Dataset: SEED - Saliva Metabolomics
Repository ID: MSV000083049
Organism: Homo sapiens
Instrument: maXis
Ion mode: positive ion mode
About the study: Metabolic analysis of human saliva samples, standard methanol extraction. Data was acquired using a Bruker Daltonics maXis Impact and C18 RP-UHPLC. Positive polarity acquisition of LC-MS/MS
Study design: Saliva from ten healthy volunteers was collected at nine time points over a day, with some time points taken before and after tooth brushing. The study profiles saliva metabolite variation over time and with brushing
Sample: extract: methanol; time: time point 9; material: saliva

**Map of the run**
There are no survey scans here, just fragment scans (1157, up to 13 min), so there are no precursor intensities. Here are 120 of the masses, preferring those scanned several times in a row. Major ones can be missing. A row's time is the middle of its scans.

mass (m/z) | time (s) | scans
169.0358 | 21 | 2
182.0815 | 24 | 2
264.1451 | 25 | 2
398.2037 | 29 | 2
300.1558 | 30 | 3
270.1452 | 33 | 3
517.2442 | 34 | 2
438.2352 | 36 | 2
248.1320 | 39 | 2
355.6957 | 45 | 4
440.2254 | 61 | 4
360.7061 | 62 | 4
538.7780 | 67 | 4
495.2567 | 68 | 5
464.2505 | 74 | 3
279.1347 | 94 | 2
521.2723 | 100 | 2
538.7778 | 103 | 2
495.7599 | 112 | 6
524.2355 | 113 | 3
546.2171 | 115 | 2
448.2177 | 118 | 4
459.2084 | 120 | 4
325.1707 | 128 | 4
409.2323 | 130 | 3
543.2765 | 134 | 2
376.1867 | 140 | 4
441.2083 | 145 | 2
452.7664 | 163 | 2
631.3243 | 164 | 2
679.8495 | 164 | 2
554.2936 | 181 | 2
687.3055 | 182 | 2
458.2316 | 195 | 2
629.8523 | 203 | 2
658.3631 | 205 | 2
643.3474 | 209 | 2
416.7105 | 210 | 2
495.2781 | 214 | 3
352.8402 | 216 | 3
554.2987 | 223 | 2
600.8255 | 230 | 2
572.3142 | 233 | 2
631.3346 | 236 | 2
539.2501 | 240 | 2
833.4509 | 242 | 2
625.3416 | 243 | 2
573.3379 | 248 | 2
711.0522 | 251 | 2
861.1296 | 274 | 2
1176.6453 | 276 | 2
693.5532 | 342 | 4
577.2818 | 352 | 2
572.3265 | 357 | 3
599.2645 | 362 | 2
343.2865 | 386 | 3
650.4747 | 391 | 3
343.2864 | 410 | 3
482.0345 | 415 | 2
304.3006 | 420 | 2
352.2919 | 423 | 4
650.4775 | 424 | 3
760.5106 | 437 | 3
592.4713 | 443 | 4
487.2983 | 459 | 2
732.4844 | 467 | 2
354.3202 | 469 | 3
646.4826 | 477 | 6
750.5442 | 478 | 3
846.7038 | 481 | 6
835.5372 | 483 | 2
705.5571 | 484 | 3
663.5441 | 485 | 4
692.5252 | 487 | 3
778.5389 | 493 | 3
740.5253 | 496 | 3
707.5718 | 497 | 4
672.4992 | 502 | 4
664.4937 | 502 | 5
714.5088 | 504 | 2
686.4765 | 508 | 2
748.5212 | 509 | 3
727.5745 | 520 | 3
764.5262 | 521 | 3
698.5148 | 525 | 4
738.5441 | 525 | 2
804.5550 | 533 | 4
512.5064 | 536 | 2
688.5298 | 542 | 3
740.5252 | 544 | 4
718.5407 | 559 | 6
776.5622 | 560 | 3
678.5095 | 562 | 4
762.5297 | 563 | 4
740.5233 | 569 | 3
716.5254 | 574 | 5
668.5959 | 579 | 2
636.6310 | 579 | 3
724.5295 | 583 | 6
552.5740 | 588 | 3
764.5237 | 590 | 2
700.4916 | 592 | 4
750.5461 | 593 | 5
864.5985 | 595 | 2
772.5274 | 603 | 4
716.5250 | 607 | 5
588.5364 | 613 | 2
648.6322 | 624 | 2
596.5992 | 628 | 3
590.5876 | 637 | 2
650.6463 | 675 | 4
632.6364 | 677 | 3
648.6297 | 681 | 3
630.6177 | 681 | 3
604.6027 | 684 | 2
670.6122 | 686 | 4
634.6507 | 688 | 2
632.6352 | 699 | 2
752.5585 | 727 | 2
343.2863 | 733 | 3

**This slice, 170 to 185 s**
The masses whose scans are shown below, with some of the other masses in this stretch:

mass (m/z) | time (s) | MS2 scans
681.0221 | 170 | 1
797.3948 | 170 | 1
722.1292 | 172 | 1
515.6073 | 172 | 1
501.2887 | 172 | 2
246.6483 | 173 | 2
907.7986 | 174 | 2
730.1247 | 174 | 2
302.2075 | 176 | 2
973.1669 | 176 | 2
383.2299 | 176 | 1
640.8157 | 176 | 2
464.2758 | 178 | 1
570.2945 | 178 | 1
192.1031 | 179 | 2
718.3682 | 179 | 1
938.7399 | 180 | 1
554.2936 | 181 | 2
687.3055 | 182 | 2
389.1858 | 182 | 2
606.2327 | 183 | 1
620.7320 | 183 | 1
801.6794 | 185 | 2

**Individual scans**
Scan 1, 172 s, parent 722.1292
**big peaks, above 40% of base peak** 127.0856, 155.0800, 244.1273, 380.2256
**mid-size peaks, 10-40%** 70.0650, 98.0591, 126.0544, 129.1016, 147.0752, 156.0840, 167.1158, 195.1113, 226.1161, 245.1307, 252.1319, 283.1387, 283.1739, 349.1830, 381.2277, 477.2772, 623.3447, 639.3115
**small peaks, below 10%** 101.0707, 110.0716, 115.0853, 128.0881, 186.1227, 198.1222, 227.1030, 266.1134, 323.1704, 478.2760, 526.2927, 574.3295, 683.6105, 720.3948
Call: Low-mass fragments fit 101.0707 C4H9N2O+, 70.0650 C4H8N+.

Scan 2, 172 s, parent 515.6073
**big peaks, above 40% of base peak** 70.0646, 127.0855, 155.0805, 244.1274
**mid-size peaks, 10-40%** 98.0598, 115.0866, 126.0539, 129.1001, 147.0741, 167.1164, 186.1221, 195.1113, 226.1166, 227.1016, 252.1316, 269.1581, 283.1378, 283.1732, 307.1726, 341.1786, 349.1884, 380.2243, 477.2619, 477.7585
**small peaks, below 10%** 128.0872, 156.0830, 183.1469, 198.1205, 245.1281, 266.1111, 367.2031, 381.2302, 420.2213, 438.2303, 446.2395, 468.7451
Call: Low-mass fragments fit 115.0866 C5H11N2O+, 70.0646 C4H8N+.

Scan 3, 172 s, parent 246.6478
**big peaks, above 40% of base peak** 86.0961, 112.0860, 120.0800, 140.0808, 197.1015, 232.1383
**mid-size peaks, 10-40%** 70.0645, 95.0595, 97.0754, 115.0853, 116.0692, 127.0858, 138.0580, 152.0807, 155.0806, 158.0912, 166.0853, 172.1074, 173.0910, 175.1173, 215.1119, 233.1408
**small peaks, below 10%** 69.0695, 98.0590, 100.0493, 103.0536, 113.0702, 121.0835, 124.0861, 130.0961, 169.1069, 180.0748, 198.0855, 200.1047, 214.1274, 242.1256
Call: Not annotated.

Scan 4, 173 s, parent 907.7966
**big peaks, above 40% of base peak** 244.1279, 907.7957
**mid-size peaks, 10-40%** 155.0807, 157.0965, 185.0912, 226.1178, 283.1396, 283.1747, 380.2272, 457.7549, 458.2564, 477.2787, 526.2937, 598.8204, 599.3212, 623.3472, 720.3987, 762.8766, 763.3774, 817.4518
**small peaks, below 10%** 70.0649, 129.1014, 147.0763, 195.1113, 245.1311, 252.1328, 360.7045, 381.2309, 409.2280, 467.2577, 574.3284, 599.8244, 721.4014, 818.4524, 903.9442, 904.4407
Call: Low-mass fragments fit 147.0763 C5H11N2O3+, 70.0649 C4H8N+.

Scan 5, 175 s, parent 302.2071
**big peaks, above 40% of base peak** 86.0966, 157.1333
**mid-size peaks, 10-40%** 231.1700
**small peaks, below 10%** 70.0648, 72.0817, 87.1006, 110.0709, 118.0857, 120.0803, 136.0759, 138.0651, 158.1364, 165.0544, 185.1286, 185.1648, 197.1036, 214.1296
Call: Likely formula C14H27N3O4 ([M+H]+, ion C14H28N3O4+). Estimated probability 0.98.
Structure candidates for C14H27N3O4 [M+H]+, most likely first:
- Ala-Leu-Val, CC(C)CC(NC(=O)C(C)N)C(=O)NC(C(=O)O)C(C)C: 0.06
- Ala-Ile-Val, CCC(C)C(NC(=O)C(C)N)C(=O)NC(C(=O)O)C(C)C: 0.04
- none of these: 0.90
Assigned peaks:
- m/z 86.0966 C5H12N+
- m/z 110.0709 C5H8N3+
- m/z 120.0803 C8H10N+
- m/z 136.0759 C8H10NO+
- m/z 157.1333 C8H17N2O+
- m/z 185.1286 C9H17N2O2+
- m/z 231.1700 C11H23N2O3+ (loss of C3H5NO)

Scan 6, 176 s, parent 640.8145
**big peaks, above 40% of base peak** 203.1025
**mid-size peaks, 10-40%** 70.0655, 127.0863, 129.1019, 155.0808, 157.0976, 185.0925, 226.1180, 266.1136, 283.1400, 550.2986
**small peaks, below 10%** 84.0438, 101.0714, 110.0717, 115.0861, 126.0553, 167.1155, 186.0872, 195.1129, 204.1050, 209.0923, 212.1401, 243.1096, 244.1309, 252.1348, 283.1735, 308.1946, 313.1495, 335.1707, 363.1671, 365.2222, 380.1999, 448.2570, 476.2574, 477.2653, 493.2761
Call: Low-mass fragments fit 115.0861 C5H11N2O+, 101.0714 C4H9N2O+, 70.0655 C4H8N+.

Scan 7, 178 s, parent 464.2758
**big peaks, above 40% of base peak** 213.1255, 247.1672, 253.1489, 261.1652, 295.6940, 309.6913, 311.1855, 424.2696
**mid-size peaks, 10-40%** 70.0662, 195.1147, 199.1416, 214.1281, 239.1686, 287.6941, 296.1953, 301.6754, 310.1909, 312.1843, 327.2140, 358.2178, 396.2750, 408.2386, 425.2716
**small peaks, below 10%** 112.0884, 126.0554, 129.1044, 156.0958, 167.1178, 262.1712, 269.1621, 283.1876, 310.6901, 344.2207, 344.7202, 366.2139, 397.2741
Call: Low-mass fragments fit 70.0662 C4H8N+.

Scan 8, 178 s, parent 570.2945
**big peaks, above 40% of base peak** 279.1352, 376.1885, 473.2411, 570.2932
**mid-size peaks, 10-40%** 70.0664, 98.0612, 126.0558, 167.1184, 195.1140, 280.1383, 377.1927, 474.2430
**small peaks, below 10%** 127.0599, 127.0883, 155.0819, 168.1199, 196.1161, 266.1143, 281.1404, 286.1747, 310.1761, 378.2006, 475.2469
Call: [M+H]+ of C29H39N5O7; a weak lead is O=C(O)C(Cc1ccc(O)cc1)NC(=O)C1CCCN1C(=O)C1CCCN1C(=O)C1CCCN1C(=O)C1CCCN1 or something close to it. Estimated probability 0.67. Likely class: Polypeptides.
Assigned peaks:
- m/z 70.0664 C4H8N+
- m/z 98.0612 C5H8NO+
- m/z 126.0558 C6H8NO2+
- m/z 167.1184 C9H15N2O+
- m/z 195.1140 C10H15N2O2+
- m/z 279.1352 C14H19N2O4+
- m/z 376.1885 C19H26N3O5+
- m/z 473.2411 C24H33N4O6+ (loss of C5H7NO)
- m/z 570.2932 C29H40N5O7+ precursor

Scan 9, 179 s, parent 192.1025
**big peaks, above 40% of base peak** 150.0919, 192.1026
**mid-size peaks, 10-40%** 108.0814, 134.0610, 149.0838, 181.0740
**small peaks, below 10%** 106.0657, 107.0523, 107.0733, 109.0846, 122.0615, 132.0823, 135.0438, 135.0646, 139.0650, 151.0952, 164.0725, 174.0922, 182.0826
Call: The ion is C11H14NO2+. Estimated probability 1.00. Likely class: Pyridines and derivatives.
Assigned peaks:
- m/z 106.0657 C7H8N+ (loss of C4H6O2)
- m/z 107.0733 C7H9N+•
- m/z 108.0814 C7H10N+ (loss of C4H4O2)
- m/z 122.0615 C7H8NO+ (loss of C4H6O)
- m/z 132.0823 C9H10N+ (loss of C2H4O2)
- m/z 134.0610 C8H8NO+ (loss of C3H6O)
- m/z 149.0838 C9H11NO+•
- m/z 150.0919 C9H12NO+ (loss of C2H2O)
- m/z 174.0922 C11H12NO+ (loss of H2O)
- m/z 192.1026 C11H14NO2+ precursor

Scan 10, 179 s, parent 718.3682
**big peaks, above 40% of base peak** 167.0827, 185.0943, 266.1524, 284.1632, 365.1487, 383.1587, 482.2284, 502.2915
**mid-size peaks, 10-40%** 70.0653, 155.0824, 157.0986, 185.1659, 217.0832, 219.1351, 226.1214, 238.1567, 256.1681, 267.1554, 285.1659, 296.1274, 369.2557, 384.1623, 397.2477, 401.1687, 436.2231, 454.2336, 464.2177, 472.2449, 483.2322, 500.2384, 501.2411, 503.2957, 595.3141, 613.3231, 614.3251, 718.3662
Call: Tentative composition C30H52N7O13+. This scan alone may not settle the call. Estimated probability 0.55.
Assigned peaks:
- m/z 70.0653 C4H8N+
- m/z 155.0824 C7H11N2O2+
- m/z 157.0986 C7H13N2O2+
- m/z 167.0827 C8H11N2O2+
- m/z 185.0943 C11H11N3+•
- m/z 185.1659 C10H21N2O+
- m/z 238.1567 C12H20N3O2+
- m/z 369.2557 C23H33N2O2+
- m/z 436.2231 C20H30N5O6+
- m/z 454.2336 C20H32N5O7+
- m/z 464.2177 C21H30N5O7+
- m/z 472.2449 C20H34N5O8+
- m/z 595.3141 C27H43N6O9+
- m/z 613.3231 C27H45N6O10+
- m/z 718.3662 C30H52N7O13+ precursor

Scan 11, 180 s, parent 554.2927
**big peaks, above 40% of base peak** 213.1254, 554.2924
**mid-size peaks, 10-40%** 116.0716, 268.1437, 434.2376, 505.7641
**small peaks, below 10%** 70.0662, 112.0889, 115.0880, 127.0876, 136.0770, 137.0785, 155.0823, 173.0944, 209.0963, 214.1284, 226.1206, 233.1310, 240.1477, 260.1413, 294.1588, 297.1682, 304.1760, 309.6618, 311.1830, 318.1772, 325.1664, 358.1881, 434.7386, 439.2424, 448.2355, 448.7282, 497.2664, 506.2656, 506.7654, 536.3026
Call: Low-mass fragments fit 136.0770 C8H10NO+, 127.0876 C6H11N2O+, 116.0716 C5H10NO2+, 115.0880 C5H11N2O+, 70.0662 C4H8N+.

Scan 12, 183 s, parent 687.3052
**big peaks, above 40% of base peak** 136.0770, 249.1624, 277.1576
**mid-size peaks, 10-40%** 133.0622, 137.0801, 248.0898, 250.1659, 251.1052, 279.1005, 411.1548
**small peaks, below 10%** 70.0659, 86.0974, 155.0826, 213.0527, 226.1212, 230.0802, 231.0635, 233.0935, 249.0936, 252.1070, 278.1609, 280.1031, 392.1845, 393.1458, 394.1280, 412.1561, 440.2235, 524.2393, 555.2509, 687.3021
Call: Tentative composition C32H43N6O11+. This scan alone may not settle the call. Estimated probability 0.54.
Structure candidates for C32H42N6O11 [M+H]+, most likely first:
- CC(C)CC(NC(=O)C(N)Cc1ccc(O)cc1)C(=O)NC(Cc1ccc(O)cc1)C(=O)NC(CC(=O)O)C(=O)NC(CC(N)=O)C(=O)O: 0.19
- none of these: 0.81
Assigned peaks:
- m/z 86.0974 C5H12N+
- m/z 133.0622 C4H9N2O3+
- m/z 136.0770 C8H10NO+
- m/z 233.0935 C12H13N2O3+
- m/z 249.1624 C14H21N2O2+
- m/z 393.1458 C22H21N2O5+
- m/z 687.3021 C32H43N6O11+ precursor

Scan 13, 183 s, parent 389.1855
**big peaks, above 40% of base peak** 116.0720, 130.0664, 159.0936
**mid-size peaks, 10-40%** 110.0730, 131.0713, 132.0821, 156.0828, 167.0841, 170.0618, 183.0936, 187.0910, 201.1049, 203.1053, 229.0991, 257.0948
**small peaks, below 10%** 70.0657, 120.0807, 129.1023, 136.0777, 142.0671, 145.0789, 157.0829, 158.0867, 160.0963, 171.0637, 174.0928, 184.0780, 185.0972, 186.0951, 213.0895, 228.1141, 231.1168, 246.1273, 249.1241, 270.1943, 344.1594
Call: Low-mass fragments fit 132.0821 C9H10N+, 130.0664 C9H8N+, 120.0807 C8H10N+, 116.0720 C5H10NO2+, 70.0657 C4H8N+.

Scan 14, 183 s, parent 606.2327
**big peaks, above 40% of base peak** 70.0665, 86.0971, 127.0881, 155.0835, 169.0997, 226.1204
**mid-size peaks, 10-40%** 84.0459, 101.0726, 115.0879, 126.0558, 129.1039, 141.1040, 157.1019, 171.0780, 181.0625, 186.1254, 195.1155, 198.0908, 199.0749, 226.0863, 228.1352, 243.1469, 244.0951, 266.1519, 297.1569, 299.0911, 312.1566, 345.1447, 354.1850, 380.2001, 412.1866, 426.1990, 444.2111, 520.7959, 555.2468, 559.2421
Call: Low-mass fragments fit 157.1019 C12H13+, 127.0881 C6H11N2O+, 126.0558 C6H8NO2+, 115.0879 C5H11N2O+, 86.0971 C5H12N+, 70.0665 C4H8N+.

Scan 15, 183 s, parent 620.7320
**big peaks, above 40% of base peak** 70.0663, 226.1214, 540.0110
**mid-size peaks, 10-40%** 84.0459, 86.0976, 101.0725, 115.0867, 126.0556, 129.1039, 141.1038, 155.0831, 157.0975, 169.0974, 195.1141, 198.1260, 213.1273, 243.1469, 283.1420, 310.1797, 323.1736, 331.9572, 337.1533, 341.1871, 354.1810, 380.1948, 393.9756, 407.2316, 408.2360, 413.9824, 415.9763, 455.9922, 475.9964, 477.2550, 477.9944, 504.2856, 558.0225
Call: Low-mass fragments fit 141.1038 C7H13N2O+, 115.0867 C5H11N2O+, 86.0976 C5H12N+, 70.0663 C4H8N+.

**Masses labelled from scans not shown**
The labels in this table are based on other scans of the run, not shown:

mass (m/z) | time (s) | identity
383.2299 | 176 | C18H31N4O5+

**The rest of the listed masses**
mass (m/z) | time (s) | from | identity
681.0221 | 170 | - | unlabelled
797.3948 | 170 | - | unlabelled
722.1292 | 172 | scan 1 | unlabelled
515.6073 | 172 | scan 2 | unlabelled
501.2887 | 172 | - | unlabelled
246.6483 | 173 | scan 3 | unlabelled
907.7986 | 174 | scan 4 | unlabelled
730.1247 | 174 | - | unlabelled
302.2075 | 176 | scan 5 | probably C14H27N3O4 [M+H]+
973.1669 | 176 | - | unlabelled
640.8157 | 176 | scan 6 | unlabelled
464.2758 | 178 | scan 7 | unlabelled
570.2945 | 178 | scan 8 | tentatively O=C(O)C(Cc1ccc(O)cc1)NC(=O)C1CCCN1C(=O)C1CCCN1C(=O)C1CCCN1C(=O)C1CCCN1 or an isomer, C29H39N5O7 [M+H]+
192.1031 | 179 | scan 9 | C11H14NO2+
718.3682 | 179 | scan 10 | tentatively C30H52N7O13+
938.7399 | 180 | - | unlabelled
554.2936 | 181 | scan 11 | unlabelled
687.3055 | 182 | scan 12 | tentatively C32H43N6O11+
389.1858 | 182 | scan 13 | unlabelled
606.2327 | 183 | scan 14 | unlabelled
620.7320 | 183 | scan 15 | unlabelled
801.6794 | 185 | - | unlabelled